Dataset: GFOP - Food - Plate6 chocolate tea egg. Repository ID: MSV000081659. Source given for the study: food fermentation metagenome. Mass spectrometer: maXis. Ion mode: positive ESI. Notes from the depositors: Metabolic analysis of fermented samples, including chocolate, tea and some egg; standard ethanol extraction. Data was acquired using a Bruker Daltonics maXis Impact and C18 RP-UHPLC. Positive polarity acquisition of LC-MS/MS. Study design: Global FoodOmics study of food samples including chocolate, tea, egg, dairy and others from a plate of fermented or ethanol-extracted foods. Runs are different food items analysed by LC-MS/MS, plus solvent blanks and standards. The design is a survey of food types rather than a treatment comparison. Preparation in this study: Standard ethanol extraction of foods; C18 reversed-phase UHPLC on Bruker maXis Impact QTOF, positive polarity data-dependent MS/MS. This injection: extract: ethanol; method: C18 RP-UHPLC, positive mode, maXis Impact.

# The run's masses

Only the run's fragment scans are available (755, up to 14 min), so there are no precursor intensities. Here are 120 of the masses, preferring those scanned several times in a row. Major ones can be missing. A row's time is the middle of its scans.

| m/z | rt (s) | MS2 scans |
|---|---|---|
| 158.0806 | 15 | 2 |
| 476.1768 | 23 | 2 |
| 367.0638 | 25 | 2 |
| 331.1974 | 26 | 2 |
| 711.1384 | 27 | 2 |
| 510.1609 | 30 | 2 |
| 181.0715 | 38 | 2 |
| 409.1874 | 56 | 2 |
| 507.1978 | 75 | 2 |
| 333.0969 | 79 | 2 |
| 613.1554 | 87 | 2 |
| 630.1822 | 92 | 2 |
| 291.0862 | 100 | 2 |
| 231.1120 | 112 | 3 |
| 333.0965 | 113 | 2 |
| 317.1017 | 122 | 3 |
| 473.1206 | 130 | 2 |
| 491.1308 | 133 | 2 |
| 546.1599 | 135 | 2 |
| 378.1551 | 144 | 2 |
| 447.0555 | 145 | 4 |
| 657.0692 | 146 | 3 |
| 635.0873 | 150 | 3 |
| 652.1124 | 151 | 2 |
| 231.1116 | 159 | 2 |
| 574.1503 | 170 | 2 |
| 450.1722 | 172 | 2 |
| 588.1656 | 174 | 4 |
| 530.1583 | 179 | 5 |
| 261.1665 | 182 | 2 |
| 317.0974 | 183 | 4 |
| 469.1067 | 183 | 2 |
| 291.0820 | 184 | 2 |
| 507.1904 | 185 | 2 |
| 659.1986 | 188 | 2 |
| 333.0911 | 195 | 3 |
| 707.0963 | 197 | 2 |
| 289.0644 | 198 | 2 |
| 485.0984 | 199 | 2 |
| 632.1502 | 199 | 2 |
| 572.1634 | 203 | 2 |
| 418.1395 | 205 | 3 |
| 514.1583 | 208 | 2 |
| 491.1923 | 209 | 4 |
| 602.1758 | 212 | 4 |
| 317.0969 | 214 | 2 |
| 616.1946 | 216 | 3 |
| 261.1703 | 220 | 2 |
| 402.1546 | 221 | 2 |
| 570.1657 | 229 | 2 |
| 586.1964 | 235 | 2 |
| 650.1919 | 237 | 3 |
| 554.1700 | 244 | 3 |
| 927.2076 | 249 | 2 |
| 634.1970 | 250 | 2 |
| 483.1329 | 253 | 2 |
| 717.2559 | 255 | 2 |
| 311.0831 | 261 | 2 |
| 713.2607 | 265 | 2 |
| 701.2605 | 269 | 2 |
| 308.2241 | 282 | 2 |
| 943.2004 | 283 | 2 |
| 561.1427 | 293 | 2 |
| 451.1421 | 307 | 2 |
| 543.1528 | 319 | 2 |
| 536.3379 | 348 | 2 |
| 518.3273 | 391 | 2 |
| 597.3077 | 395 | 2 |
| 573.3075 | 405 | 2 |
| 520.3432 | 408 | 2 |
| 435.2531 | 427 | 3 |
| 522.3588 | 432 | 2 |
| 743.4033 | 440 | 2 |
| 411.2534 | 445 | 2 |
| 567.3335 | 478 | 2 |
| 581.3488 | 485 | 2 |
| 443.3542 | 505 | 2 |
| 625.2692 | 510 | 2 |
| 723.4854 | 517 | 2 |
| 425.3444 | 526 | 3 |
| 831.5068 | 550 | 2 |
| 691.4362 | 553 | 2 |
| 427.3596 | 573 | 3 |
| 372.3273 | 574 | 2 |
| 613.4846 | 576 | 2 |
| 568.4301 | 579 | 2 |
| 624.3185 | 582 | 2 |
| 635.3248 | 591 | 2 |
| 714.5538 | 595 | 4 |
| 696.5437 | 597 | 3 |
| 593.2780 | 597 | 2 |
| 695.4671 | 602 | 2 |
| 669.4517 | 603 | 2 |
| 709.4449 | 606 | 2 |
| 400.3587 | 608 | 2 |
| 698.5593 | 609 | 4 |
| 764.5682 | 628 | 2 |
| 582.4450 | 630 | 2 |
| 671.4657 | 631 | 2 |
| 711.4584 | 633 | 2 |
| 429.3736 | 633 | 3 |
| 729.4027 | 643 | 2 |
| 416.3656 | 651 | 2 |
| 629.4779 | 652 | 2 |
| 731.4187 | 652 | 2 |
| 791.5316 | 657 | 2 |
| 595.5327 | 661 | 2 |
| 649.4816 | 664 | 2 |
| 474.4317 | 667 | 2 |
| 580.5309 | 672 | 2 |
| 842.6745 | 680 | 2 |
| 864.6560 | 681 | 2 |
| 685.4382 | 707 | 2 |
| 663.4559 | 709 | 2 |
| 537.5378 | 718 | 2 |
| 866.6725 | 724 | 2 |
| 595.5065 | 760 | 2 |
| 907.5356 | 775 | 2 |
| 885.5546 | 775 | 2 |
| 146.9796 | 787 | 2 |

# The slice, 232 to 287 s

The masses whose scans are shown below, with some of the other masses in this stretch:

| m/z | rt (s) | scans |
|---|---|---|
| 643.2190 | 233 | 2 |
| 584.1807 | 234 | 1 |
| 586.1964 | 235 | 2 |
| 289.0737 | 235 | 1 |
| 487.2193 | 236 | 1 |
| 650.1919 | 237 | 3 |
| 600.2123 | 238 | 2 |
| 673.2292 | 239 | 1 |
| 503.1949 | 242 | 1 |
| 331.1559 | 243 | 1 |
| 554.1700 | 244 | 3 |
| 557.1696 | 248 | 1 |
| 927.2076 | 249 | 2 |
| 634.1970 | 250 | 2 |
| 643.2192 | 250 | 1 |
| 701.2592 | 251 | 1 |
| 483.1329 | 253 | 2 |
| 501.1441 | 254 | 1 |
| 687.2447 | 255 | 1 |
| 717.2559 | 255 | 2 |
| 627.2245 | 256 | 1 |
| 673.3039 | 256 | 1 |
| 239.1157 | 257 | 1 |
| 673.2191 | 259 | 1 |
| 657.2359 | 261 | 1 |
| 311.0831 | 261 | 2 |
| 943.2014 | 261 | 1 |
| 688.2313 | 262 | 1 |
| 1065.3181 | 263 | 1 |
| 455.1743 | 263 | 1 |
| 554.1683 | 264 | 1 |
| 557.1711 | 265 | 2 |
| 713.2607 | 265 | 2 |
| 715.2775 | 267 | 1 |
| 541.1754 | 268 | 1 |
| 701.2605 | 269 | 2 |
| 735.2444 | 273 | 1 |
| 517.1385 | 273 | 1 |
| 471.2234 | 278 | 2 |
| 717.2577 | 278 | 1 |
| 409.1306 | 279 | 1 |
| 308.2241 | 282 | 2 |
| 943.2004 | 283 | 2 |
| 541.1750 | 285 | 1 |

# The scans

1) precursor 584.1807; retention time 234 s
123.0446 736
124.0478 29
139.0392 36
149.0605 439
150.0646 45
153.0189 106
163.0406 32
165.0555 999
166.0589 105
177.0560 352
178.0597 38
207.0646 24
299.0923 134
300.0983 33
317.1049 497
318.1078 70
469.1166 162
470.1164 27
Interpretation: Best ion formula, uncertain: C29H30NO12+. This scan alone may not settle the call. Confidence 0.68.
Annotated peaks:
- m/z 469.1166 C24H21O10+ (C5H9NO2 lost)
- m/z 299.0923 C17H15O5+
- m/z 177.0560 C10H9O3+
- m/z 165.0555 C9H9O3+
- m/z 153.0189 C7H5O4+
- m/z 149.0605 C9H9O2+
- m/z 123.0446 C7H7O2+

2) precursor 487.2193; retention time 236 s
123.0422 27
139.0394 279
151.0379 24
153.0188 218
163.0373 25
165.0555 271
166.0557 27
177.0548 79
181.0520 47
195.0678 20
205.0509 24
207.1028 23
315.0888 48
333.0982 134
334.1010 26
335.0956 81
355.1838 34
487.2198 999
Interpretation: C21H36NaO11+; most likely C21H36O11 as [M+Na]+. No structure assigned. This scan alone may not settle the call. Confidence 0.83.
Annotated peaks:
- m/z 487.2198 C21H36NaO11+ precursor
- m/z 315.0888 C10H19O11+ (C11H17Na lost)
- m/z 207.1028 C12H15O3+
- m/z 205.0509 C11H9O4+
- m/z 177.0548 C10H9O3+
- m/z 165.0555 C9H9O3+
- m/z 153.0188 C7H5O4+
- m/z 139.0394 C7H7O3+

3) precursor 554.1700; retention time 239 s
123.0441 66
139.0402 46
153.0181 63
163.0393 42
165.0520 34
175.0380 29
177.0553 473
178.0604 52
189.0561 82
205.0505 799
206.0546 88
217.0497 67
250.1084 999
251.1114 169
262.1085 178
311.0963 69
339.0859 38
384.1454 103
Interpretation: C28H27NO11, [M+H]+: Purines I-IV gallate or an isomer (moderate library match). O=C(OC1Cc2c(O)cc(O)c(C3CCC(=O)N3CC)c2OC1c1ccc(O)c(O)c1)c1cc(O)c(O)c(O)c1.
Annotated peaks:
- m/z 384.1454 C21H22NO6+ (C7H6O5 lost)
- m/z 262.1085 C14H16NO4+
- m/z 250.1084 C13H16NO4+
- m/z 205.0505 C11H9O4+
- m/z 177.0553 C10H9O3+
- m/z 153.0181 C7H5O4+
- m/z 123.0441 C7H7O2+

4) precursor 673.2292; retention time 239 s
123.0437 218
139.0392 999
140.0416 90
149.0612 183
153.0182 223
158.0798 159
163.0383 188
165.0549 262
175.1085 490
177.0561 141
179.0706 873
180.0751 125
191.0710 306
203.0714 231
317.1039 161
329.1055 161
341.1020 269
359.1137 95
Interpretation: Tentative formulas, best first: C25H41N2O19+ 0.11. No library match.

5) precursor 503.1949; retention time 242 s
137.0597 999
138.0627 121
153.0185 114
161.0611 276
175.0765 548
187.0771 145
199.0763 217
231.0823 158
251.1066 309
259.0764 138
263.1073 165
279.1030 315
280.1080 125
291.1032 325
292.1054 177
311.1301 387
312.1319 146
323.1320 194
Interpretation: Composition C26H31O10+; not identified further. Confidence 1.00.
Annotated peaks:
- m/z 323.1320 C13H23O9+ (C13H8O lost)
- m/z 291.1032 C19H15O3+
- m/z 279.1030 C18H15O3+
- m/z 263.1073 C18H15O2+
- m/z 259.0764 C18H11O2+
- m/z 251.1066 C17H15O2+
- m/z 231.0823 C17H11O+
- m/z 199.0763 C13H11O2+
- m/z 187.0771 C12H11O2+
- m/z 175.0765 C11H11O2+
- m/z 161.0611 C10H9O2+
- m/z 153.0185 C7H5O4+
- m/z 137.0597 C8H9O2+

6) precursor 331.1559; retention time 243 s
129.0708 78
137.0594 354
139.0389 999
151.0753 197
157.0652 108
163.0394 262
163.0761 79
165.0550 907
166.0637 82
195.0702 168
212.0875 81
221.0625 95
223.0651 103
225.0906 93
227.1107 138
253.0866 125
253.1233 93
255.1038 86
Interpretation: C19H23O5+; most likely C19H22O5 as [M+H]+. No structure assigned. Confidence 0.81.
Annotated peaks:
- m/z 255.1038 C16H15O3+ (C3H8O2 lost)
- m/z 253.1233 C17H17O2+ (C2H6O3 lost)
- m/z 253.0866 C16H13O3+
- m/z 225.0906 C15H13O2+ (C4H10O3 lost)
- m/z 165.0550 C9H9O3+ (C10H14O2 lost)
- m/z 163.0761 C10H11O2+ (C9H12O3 lost)
- m/z 163.0394 C9H7O3+ (C10H16O2 lost)
- m/z 157.0652 C11H9O+ (C8H14O4 lost)
- m/z 151.0753 C9H11O2+ (C10H12O3 lost)
- m/z 139.0389 C7H7O3+ (C12H16O2 lost)
- m/z 137.0594 C8H9O2+ (C11H14O3 lost)
- m/z 129.0708 C10H9+

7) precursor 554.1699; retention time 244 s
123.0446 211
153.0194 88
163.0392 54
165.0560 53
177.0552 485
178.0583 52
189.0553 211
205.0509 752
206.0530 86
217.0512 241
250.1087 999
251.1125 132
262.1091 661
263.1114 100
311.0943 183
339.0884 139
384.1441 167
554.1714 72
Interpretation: Tentative: Purines I-IV gallate (C28H27NO11, [M+H]+), CCN1C(=O)CCC1c1c(O)cc(O)c2c1OC(c1ccc(O)c(O)c1)C(OC(=O)c1cc(O)c(O)c(O)c1)C2, or a close isomer.
Annotated peaks:
- m/z 384.1441 C21H22NO6+ (C7H6O5 lost)
- m/z 262.1091 C14H16NO4+
- m/z 250.1087 C13H16NO4+
- m/z 205.0509 C11H9O4+
- m/z 189.0553 C11H9O3+
- m/z 177.0552 C10H9O3+
- m/z 153.0194 C7H5O4+
- m/z 123.0446 C7H7O2+

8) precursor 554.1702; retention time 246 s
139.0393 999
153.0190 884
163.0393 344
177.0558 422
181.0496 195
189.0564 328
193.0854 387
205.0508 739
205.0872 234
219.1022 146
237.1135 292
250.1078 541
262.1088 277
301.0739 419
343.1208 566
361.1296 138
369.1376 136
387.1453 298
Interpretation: [M+H]+ of C28H27NO11; best candidate, uncertain: Purines I-IV gallate, CCN1C(=O)CCC1c1c(O)cc(O)c2c1OC(c1ccc(O)c(O)c1)C(OC(=O)c1cc(O)c(O)c(O)c1)C2. Confidence 0.62. Class: Flavonoids. This scan alone may not settle the call.
Candidates for C28H27NO11 [M+H]+, with the chance of each:
- Purines I-IV gallate, CCN1C(=O)CCC1c1c(O)cc(O)c2c1OC(c1ccc(O)c(O)c1)C(OC(=O)c1cc(O)c(O)c(O)c1)C2: 62%
- none of these: 38%
Annotated peaks:
- m/z 387.1453 C21H23O7+ (C7H5NO4 lost)
- m/z 361.1296 C19H21O7+ (C9H7NO4 lost)
- m/z 301.0739 C9H17O11+
- m/z 262.1088 C14H16NO4+
- m/z 250.1078 C13H16NO4+
- m/z 237.1135 C13H17O4+
- m/z 219.1022 C13H15O3+
- m/z 205.0872 C12H13O3+
- m/z 205.0508 C11H9O4+
- m/z 193.0854 C11H13O3+
- m/z 181.0496 C9H9O4+
- m/z 177.0558 C10H9O3+
- m/z 163.0393 C9H7O3+
- m/z 153.0190 C7H5O4+
- m/z 139.0393 C7H7O3+

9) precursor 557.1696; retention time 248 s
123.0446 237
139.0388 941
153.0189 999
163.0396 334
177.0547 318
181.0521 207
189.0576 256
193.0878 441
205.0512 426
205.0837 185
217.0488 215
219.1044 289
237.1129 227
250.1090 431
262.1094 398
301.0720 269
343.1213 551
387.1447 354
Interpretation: C28H29O12+; most likely C28H28O12 as [M+H]+. No structure assigned. Confidence 0.85.
Annotated peaks:
- m/z 387.1447 C21H23O7+ (C7H6O5 lost)
- m/z 301.0720 C16H13O6+
- m/z 237.1129 C13H17O4+
- m/z 217.0488 C12H9O4+
- m/z 205.0837 C12H13O3+
- m/z 205.0512 C11H9O4+
- m/z 193.0878 C11H13O3+
- m/z 177.0547 C10H9O3+
- m/z 163.0396 C9H7O3+
- m/z 153.0189 C7H5O4+
- m/z 139.0388 C7H7O3+
- m/z 123.0446 C7H7O2+

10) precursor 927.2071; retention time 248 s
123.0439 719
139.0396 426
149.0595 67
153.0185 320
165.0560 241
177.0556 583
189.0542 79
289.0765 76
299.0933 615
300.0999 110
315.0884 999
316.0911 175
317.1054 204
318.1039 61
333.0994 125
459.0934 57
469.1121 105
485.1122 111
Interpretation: Best ion formula, uncertain: C48H40NaO18+. This ion alone may not settle the call. Confidence 0.62.
Annotated peaks:
- m/z 317.1054 C10H21O11+
- m/z 289.0765 C8H17O11+
- m/z 189.0542 C11H9O3+
- m/z 177.0556 C10H9O3+
- m/z 165.0560 C9H9O3+
- m/z 153.0185 C7H5O4+
- m/z 149.0595 C9H9O2+
- m/z 139.0396 C7H7O3+
- m/z 123.0439 C7H7O2+

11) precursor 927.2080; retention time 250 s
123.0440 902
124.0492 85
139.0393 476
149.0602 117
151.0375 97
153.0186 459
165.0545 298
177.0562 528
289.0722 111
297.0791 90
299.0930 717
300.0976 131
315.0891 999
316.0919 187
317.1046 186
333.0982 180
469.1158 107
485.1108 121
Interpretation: Best ion formula, uncertain: C48H40NaO18+. This ion alone may not settle the call. Confidence 0.72.
Annotated peaks:
- m/z 299.0930 C17H15O5+
- m/z 289.0722 C15H13O6+
- m/z 177.0562 C10H9O3+
- m/z 165.0545 C9H9O3+
- m/z 153.0186 C7H5O4+
- m/z 149.0602 C9H9O2+
- m/z 139.0393 C7H7O3+
- m/z 123.0440 C7H7O2+

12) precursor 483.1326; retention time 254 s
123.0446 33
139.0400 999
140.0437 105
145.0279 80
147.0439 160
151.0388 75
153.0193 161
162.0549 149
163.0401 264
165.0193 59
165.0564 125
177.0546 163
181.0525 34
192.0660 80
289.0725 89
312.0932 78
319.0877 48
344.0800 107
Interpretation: Tentatively Epigallocatechin-3-O-ferulate, COc1cc(C=CC(=O)OC2Cc3c(O)cc(O)cc3OC2c2cc(O)c(O)c(O)c2)ccc1O or a related isomer (C25H22O10, [M+H]+). Confidence 0.52. Class: Flavonoids.
Candidates for C25H22O10 [M+H]+, with the chance of each:
- Epigallocatechin-3-O-ferulate, COc1cc(C=CC(=O)OC2Cc3c(O)cc(O)cc3OC2c2cc(O)c(O)c(O)c2)ccc1O: 36%
- none of these: 64%
Annotated peaks:
- m/z 289.0725 C15H13O6+ (C10H10O4 lost)
- m/z 177.0546 C10H9O3+
- m/z 165.0193 C8H5O4+
- m/z 163.0401 C9H7O3+
- m/z 153.0193 C7H5O4+
- m/z 151.0388 C8H7O3+
- m/z 147.0439 C9H7O2+
- m/z 145.0279 C9H5O2+
- m/z 139.0400 C7H7O3+

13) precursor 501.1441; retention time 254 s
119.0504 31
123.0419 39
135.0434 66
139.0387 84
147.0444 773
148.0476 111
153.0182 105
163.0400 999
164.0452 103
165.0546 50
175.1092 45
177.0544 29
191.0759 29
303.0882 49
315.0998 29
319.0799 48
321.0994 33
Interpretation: C25H25O11+; most likely C25H24O11 as [M+H]+. No structure assigned. Confidence 0.97. Class: Organooxygen compounds.
Candidates for C25H24O11 [M+H]+, with the chance of each:
- O=C(C=Cc1ccc(O)c(O)c1)OC1CC(O)(C(=O)O)CC(O)C1OC(=O)C=Cc1ccc(O)cc1: 6%
- O=C(C=Cc1cccc(O)c1)OC1CC(O)(C(=O)O)CC(O)C1OC(=O)C=Cc1ccc(O)c(O)c1: 6%
- none of these: 88%
Annotated peaks:
- m/z 319.0799 C16H15O7+ (C9H10O4 lost)
- m/z 165.0546 C9H9O3+
- m/z 163.0400 C9H7O3+
- m/z 153.0182 C7H5O4+
- m/z 147.0444 C9H7O2+
- m/z 139.0387 C7H7O3+
- m/z 135.0434 C8H7O2+

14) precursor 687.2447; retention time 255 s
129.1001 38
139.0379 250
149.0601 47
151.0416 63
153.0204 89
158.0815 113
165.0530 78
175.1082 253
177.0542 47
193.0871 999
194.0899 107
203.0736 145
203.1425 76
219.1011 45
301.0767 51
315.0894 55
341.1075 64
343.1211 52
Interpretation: Tentative formulas, best first: C26H43N2O19+ 0.11. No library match.

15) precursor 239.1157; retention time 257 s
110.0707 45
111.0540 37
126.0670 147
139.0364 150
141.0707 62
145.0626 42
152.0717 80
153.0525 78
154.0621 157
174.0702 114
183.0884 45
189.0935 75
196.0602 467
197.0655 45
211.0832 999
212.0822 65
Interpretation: [M+H]+ of C10H14N4O3; best candidate, uncertain: 8-Ethoxycaffeine, CCOc1nc2c(c(=O)n(C)c(=O)n2C)n1C. Confidence 0.68. Class: Imidazopyrimidines.
Candidates for C10H14N4O3 [M+H]+, with the chance of each:
- 8-Ethoxycaffeine, CCOc1nc2c(c(=O)n(C)c(=O)n2C)n1C: 68%
- none of these: 32%
Annotated peaks:
- m/z 211.0832 C8H11N4O3+ (C2H4 lost)
- m/z 183.0884 C7H11N4O2+ (C3H4O lost)
- m/z 152.0717 C8H10NO2+ (C2H5N3O lost)
- m/z 126.0670 C5H8N3O+ (C5H7NO2 lost)
- m/z 110.0707 C5H8N3+ (C5H7NO3 lost)

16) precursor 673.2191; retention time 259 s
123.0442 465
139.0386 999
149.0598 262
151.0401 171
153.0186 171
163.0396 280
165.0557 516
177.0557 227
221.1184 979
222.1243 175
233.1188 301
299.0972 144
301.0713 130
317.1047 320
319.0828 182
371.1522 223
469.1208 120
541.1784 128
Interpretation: Neutral losses: C5H8O4 to 541.1784. Tentative formulas, best first: C26H41O20+ 0.31; C33H37O15+ 0.10. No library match.

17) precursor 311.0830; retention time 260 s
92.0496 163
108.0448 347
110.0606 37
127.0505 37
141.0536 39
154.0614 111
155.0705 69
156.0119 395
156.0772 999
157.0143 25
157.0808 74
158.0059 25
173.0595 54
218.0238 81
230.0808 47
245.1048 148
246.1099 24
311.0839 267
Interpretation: [M+H]+ of C12H14N4O4S, probably Sulfadimethoxine, COc1cc(NS(=O)(=O)c2ccc(N)cc2)nc(OC)n1. Confidence 0.79. Class: Benzene and substituted derivatives.
Candidates for C12H14N4O4S [M+H]+, with the chance of each:
- Sulfadimethoxine, COc1cc(NS(=O)(=O)c2ccc(N)cc2)nc(OC)n1: 79%
- sulphamoprine, COc1cc(OC)nc(NS(=O)(=O)c2ccc(N)cc2)n1: 9%
- Sulfadoxine, COc1ncnc(NS(=O)(=O)c2ccc(N)cc2)c1OC: 5%
- none of these: 7%
Annotated peaks:
- m/z 311.0839 C12H15N4O4S+ precursor
- m/z 245.1048 C12H13N4O2+ (H2O2S lost)
- m/z 218.0238 C6H8N3O4S+ (C6H7N lost)
- m/z 156.0772 C6H10N3O2+ (C6H5NO2S lost)
- m/z 156.0119 C6H6NO2S+ (C6H9N3O2 lost)
- m/z 155.0705 C8H11O3+ (C4H4N4OS lost)
- m/z 154.0614 C6H8N3O2+ (C6H7NO2S lost)
- m/z 108.0448 C6H6NO+
- m/z 92.0496 C6H6N+

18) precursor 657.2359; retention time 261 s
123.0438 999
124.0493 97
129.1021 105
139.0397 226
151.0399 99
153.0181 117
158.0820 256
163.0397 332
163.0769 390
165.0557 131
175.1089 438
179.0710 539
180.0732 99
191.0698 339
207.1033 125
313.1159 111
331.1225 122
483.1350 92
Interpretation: Tentative formulas, best first: C25H41N2O18+ 0.17. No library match.

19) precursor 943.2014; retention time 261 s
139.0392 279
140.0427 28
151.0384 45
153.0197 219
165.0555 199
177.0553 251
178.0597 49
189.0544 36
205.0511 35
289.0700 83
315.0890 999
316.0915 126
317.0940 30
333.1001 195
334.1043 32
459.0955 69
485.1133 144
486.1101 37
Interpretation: Tentatively CC(c1c(O)cc2c(c1O)CC(OC(=O)c1cc(O)c(O)c(O)c1)C(c1cc(O)c(O)c(O)c1)O2)c1c(O)cc(O)c2c1OC(c1cc(O)c(O)c(O)c1)C(OC(=O)c1cc(O)c(O)c(O)c1)C2 or a related isomer (C46H38O22, [M+H]+). Confidence 0.50.
Candidates for C46H38O22 [M+H]+, with the chance of each:
- CC(c1c(O)cc2c(c1O)CC(OC(=O)c1cc(O)c(O)c(O)c1)C(c1cc(O)c(O)c(O)c1)O2)c1c(O)cc(O)c2c1OC(c1cc(O)c(O)c(O)c1)C(OC(=O)c1cc(O)c(O)c(O)c1)C2: 21%
- CC(c1c(O)cc2c(c1O)CC(OC(=O)c1cc(O)c(O)c(O)c1)C(c1cc(O)c(O)c(O)c1)O2)c1c(O)cc2c(c1O)CC(OC(=O)c1cc(O)c(O)c(O)c1)C(c1cc(O)c(O)c(O)c1)O2: 14%
- CC(c1c(O)cc(O)c2c1OC(c1cc(O)c(O)c(O)c1)C(OC(=O)c1cc(O)c(O)c(O)c1)C2)c1c(O)cc(O)c2c1OC(c1cc(O)c(O)c(O)c1)C(OC(=O)c1cc(O)c(O)c(O)c1)C2 (in silico): 3%
- none of these: 62%
Annotated peaks:
- m/z 289.0700 C15H13O6+
- m/z 177.0553 C10H9O3+
- m/z 165.0555 C9H9O3+
- m/z 153.0197 C7H5O4+
- m/z 151.0384 C8H7O3+
- m/z 139.0392 C7H7O3+

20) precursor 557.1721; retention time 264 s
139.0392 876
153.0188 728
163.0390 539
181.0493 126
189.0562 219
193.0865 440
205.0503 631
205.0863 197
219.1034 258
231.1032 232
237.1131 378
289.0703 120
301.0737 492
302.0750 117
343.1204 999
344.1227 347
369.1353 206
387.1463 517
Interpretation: C28H29O12+; most likely C28H28O12 as [M+H]+. No structure assigned. Confidence 0.88.
Annotated peaks:
- m/z 387.1463 C21H23O7+ (C7H6O5 lost)
- m/z 289.0703 C15H13O6+
- m/z 237.1131 C13H17O4+
- m/z 231.1032 C14H15O3+
- m/z 219.1034 C13H15O3+
- m/z 205.0863 C12H13O3+
- m/z 205.0503 C11H9O4+
- m/z 193.0865 C11H13O3+
- m/z 189.0562 C11H9O3+
- m/z 181.0493 C9H9O4+
- m/z 163.0390 C9H7O3+
- m/z 153.0188 C7H5O4+
- m/z 139.0392 C7H7O3+

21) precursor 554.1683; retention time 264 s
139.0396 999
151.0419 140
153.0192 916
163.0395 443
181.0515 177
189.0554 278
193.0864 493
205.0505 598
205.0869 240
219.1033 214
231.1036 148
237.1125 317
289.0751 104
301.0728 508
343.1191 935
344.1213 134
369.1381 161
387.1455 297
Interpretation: Tentative formulas, best first: C28H28NO11+ 0.15. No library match.

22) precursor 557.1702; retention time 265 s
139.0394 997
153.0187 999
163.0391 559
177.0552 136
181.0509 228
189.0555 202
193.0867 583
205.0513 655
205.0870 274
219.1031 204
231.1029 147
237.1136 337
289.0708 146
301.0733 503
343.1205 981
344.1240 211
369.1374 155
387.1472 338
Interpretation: C28H29O12+; most likely C28H28O12 as [M+H]+. No structure assigned. Confidence 0.88.
Annotated peaks:
- m/z 387.1472 C21H23O7+ (C7H6O5 lost)
- m/z 289.0708 C15H13O6+
- m/z 237.1136 C13H17O4+
- m/z 231.1029 C14H15O3+
- m/z 219.1031 C13H15O3+
- m/z 205.0870 C12H13O3+
- m/z 205.0513 C11H9O4+
- m/z 193.0867 C11H13O3+
- m/z 189.0555 C11H9O3+
- m/z 181.0509 C9H9O4+
- m/z 177.0552 C10H9O3+
- m/z 163.0391 C9H7O3+
- m/z 153.0187 C7H5O4+
- m/z 139.0394 C7H7O3+

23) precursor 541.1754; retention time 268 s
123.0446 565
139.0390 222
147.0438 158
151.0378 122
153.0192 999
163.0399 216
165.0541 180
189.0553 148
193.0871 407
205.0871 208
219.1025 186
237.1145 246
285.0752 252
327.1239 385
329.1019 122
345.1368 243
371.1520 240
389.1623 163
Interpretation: C28H29O11+; most likely C28H28O11 as [M+H]+. No structure assigned. Confidence 0.76.
Annotated peaks:
- m/z 389.1623 C21H25O7+ (C7H4O4 lost)
- m/z 371.1520 C21H23O6+ (C7H6O5 lost)
- m/z 329.1019 C18H17O6+
- m/z 327.1239 C19H19O5+
- m/z 285.0752 C16H13O5+
- m/z 237.1145 C13H17O4+
- m/z 219.1025 C13H15O3+
- m/z 205.0871 C12H13O3+
- m/z 193.0871 C11H13O3+
- m/z 189.0553 C11H9O3+
- m/z 165.0541 C9H9O3+
- m/z 163.0399 C9H7O3+
- m/z 153.0192 C7H5O4+
- m/z 151.0378 C8H7O3+
- m/z 147.0438 C9H7O2+
- m/z 139.0390 C7H7O3+
- m/z 123.0446 C7H7O2+

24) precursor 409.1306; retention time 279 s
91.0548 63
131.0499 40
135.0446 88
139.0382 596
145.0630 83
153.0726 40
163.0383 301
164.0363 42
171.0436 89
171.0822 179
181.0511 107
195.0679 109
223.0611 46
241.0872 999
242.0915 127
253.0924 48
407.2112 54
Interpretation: Tentative formulas, best first: C15H25N2O9S+ 0.08. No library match.

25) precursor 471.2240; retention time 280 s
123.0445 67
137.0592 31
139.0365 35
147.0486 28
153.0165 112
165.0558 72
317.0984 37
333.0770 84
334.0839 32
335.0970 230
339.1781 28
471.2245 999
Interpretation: C21H36NaO10+; most likely C21H36O10 as [M+Na]+. No structure assigned. Confidence 0.72.
Candidates for C21H36O10 [M+Na]+, with the chance of each:
- C=CC(C)(CCC=C(C)C)OC1OC(COC2OC(CO)C(O)C2O)C(O)C(O)C1O: 22%
- Linalyl beta-vicianoside, C=CC(C)(CCC=C(C)C)OC1OC(COC2OCC(O)C(O)C2O)C(O)C(O)C1O: 14%
- none of these: 64%
Annotated peaks:
- m/z 471.2245 C21H36NaO10+ precursor
- m/z 339.1781 C16H28NaO6+ (C5H8O4 lost)
- m/z 333.0770 C11H18NaO10+ (C10H18 lost)
- m/z 165.0558 C9H9O3+
- m/z 139.0365 C5H8NaO3+
- m/z 137.0592 C8H9O2+
- m/z 123.0445 C7H7O2+

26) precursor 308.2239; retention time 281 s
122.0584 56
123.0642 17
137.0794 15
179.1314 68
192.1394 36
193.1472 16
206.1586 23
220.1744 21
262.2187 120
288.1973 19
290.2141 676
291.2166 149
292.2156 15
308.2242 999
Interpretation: C18H30NO3+; most likely C18H29NO3 as [M+H]+. No structure assigned. Confidence 0.97.
Candidates for C18H29NO3 [M+H]+, with the chance of each:
- 1-hydroxy-12-(5-hydroxy-6-methylpyridin-2-yl)dodecan-6-one, Cc1nc(CCCCCCC(=O)CCCCCO)ccc1O: 6%
- 12-(4-hydroxyanilino)dodecanoic acid, O=C(O)CCCCCCCCCCCNc1ccc(O)cc1: 4%
- O=C(O)CC1(CN2CC3(CCCCC3)CC2=O)CCCCC1: 3%
- none of these: 87%
Annotated peaks:
- m/z 308.2242 C18H30NO3+ precursor
- m/z 290.2141 C18H28NO2+ (H2O lost)
- m/z 262.2187 C17H28NO+ (CH2O2 lost)
- m/z 192.1394 C12H18NO+ (C6H12O2 lost)
- m/z 122.0584 C7H8NO+ (C11H22O2 lost)

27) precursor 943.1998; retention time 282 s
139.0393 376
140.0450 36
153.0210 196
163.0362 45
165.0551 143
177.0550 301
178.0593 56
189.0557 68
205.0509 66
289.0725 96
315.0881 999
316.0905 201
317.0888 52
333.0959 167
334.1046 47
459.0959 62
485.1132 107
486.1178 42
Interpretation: Tentatively CC(c1c(O)cc2c(c1O)CC(OC(=O)c1cc(O)c(O)c(O)c1)C(c1cc(O)c(O)c(O)c1)O2)c1c(O)cc(O)c2c1OC(c1cc(O)c(O)c(O)c1)C(OC(=O)c1cc(O)c(O)c(O)c1)C2 or a related isomer (C46H38O22, [M+H]+). Confidence 0.50.
Candidates for C46H38O22 [M+H]+, with the chance of each:
- CC(c1c(O)cc2c(c1O)CC(OC(=O)c1cc(O)c(O)c(O)c1)C(c1cc(O)c(O)c(O)c1)O2)c1c(O)cc(O)c2c1OC(c1cc(O)c(O)c(O)c1)C(OC(=O)c1cc(O)c(O)c(O)c1)C2: 21%
- CC(c1c(O)cc2c(c1O)CC(OC(=O)c1cc(O)c(O)c(O)c1)C(c1cc(O)c(O)c(O)c1)O2)c1c(O)cc2c(c1O)CC(OC(=O)c1cc(O)c(O)c(O)c1)C(c1cc(O)c(O)c(O)c1)O2: 14%
- CC(c1c(O)cc(O)c2c1OC(c1cc(O)c(O)c(O)c1)C(OC(=O)c1cc(O)c(O)c(O)c1)C2)c1c(O)cc(O)c2c1OC(c1cc(O)c(O)c(O)c1)C(OC(=O)c1cc(O)c(O)c(O)c1)C2 (in silico): 3%
- none of these: 62%
Annotated peaks:
- m/z 333.0959 C17H17O7+
- m/z 317.0888 C13H17O9+
- m/z 289.0725 C15H13O6+
- m/z 205.0509 C11H9O4+
- m/z 189.0557 C11H9O3+
- m/z 177.0550 C10H9O3+
- m/z 165.0551 C9H9O3+
- m/z 139.0393 C7H7O3+

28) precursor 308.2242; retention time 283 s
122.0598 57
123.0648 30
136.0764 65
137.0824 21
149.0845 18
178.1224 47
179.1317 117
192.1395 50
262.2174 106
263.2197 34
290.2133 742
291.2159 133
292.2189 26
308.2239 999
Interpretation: C18H30NO3+; most likely C18H29NO3 as [M+H]+. No structure assigned. Confidence 1.00. Class: Pyridines and derivatives.
Annotated peaks:
- m/z 308.2239 C18H30NO3+ precursor
- m/z 290.2133 C18H28NO2+ (H2O lost)
- m/z 262.2174 C17H28NO+ (CH2O2 lost)
- m/z 192.1395 C12H18NO+ (C6H12O2 lost)
- m/z 178.1224 C11H16NO+ (C7H14O2 lost)
- m/z 136.0764 C8H10NO+ (C10H20O2 lost)
- m/z 122.0598 C7H8NO+ (C11H22O2 lost)

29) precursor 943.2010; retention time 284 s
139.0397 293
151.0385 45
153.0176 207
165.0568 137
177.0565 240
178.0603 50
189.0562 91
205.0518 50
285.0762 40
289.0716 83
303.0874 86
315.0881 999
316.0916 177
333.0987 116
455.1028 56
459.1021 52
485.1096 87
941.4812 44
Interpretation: Tentatively CC(c1c(O)cc2c(c1O)CC(OC(=O)c1cc(O)c(O)c(O)c1)C(c1cc(O)c(O)c(O)c1)O2)c1c(O)cc(O)c2c1OC(c1cc(O)c(O)c(O)c1)C(OC(=O)c1cc(O)c(O)c(O)c1)C2 or a related isomer (C46H38O22, [M+H]+). Confidence 0.50.
Candidates for C46H38O22 [M+H]+, with the chance of each:
- CC(c1c(O)cc2c(c1O)CC(OC(=O)c1cc(O)c(O)c(O)c1)C(c1cc(O)c(O)c(O)c1)O2)c1c(O)cc(O)c2c1OC(c1cc(O)c(O)c(O)c1)C(OC(=O)c1cc(O)c(O)c(O)c1)C2: 21%
- CC(c1c(O)cc2c(c1O)CC(OC(=O)c1cc(O)c(O)c(O)c1)C(c1cc(O)c(O)c(O)c1)O2)c1c(O)cc2c(c1O)CC(OC(=O)c1cc(O)c(O)c(O)c1)C(c1cc(O)c(O)c(O)c1)O2: 14%
- CC(c1c(O)cc(O)c2c1OC(c1cc(O)c(O)c(O)c1)C(OC(=O)c1cc(O)c(O)c(O)c1)C2)c1c(O)cc(O)c2c1OC(c1cc(O)c(O)c(O)c1)C(OC(=O)c1cc(O)c(O)c(O)c1)C2 (in silico): 3%
- none of these: 62%
Annotated peaks:
- m/z 303.0874 C16H15O6+
- m/z 289.0716 C15H13O6+
- m/z 285.0762 C16H13O5+
- m/z 189.0562 C11H9O3+
- m/z 153.0176 C7H5O4+
- m/z 151.0385 C8H7O3+
- m/z 139.0397 C7H7O3+

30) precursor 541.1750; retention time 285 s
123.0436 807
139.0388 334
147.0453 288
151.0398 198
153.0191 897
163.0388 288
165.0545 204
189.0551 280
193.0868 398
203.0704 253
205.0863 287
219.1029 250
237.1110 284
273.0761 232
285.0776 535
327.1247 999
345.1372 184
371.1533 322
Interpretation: C28H29O11+; most likely C28H28O11 as [M+H]+. No structure assigned. Confidence 0.76.
Annotated peaks:
- m/z 285.0776 C16H13O5+
- m/z 273.0761 C15H13O5+
- m/z 237.1110 C13H17O4+
- m/z 219.1029 C13H15O3+
- m/z 205.0863 C12H13O3+
- m/z 203.0704 C12H11O3+
- m/z 193.0868 C11H13O3+
- m/z 189.0551 C11H9O3+
- m/z 165.0545 C9H9O3+
- m/z 163.0388 C9H7O3+
- m/z 153.0191 C7H5O4+
- m/z 151.0398 C8H7O3+
- m/z 147.0453 C9H7O2+
- m/z 139.0388 C7H7O3+
- m/z 123.0436 C7H7O2+

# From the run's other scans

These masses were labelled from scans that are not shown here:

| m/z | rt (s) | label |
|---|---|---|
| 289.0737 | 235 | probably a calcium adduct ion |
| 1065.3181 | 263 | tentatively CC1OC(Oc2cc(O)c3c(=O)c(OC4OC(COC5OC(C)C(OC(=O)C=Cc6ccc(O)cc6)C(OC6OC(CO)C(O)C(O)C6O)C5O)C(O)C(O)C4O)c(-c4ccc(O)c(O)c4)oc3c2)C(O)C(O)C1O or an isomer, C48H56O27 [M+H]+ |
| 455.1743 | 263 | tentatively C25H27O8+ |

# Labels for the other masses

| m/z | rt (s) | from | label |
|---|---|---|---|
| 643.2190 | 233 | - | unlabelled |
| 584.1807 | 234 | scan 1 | tentatively C29H30NO12+ |
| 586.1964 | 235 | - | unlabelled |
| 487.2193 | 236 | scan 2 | probably C21H36O11 [M+Na]+ |
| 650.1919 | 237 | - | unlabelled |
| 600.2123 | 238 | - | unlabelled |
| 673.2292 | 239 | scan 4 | unlabelled |
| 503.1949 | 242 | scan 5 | C26H31O10+ |
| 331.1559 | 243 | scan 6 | probably C19H22O5 [M+H]+ |
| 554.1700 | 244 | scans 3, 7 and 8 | tentatively Purines I-IV gallate or an isomer, C28H27NO11 [M+H]+ |
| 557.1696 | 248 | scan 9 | probably C28H28O12 [M+H]+ |
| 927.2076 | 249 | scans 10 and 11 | tentatively C48H40NaO18+ |
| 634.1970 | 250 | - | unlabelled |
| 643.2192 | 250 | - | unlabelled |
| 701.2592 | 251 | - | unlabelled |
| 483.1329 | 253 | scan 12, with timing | tentatively Epigallocatechin-3-O-ferulate or an isomer, C25H22O10 [M+H]+, though it may just be [M+H-H2O]+ of the molecule that gives 501.1441 (C25H24O11) |
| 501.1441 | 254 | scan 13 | probably C25H24O11 [M+H]+ |
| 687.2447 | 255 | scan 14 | unlabelled |
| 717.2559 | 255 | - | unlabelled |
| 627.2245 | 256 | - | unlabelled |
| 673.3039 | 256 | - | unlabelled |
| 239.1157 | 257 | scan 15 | tentatively 8-Ethoxycaffeine, C10H14N4O3 [M+H]+ |
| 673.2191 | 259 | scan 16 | unlabelled |
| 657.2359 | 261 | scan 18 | unlabelled |
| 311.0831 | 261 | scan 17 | likely Sulfadimethoxine, C12H14N4O4S [M+H]+, often an added standard |
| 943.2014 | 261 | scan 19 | tentatively CC(c1c(O)cc2c(c1O)CC(OC(=O)c1cc(O)c(O)c(O)c1)C(c1cc(O)c(O)c(O)c1)O2)c1c(O)cc(O)c2c1OC(c1cc(O)c(O)c(O)c1)C(OC(=O)c1cc(O)c(O)c(O)c1)C2 or an isomer, C46H38O22 [M+H]+ |
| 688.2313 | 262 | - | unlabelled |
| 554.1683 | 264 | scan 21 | unlabelled |
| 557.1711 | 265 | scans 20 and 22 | probably C28H28O12 [M+H]+ |
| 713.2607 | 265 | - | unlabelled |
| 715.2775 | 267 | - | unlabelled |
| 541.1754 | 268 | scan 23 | probably C28H28O11 [M+H]+ |
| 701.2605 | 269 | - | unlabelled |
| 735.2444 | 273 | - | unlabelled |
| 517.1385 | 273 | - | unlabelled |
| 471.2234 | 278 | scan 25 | probably C21H36O10 [M+Na]+ |
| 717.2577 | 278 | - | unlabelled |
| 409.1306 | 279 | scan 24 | unlabelled |
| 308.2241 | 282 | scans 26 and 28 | probably C18H29NO3 [M+H]+ |
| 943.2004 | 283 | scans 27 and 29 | tentatively CC(c1c(O)cc2c(c1O)CC(OC(=O)c1cc(O)c(O)c(O)c1)C(c1cc(O)c(O)c(O)c1)O2)c1c(O)cc(O)c2c1OC(c1cc(O)c(O)c(O)c1)C(OC(=O)c1cc(O)c(O)c(O)c1)C2 or an isomer, C46H38O22 [M+H]+ |
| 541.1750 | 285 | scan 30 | probably C28H28O11 [M+H]+ |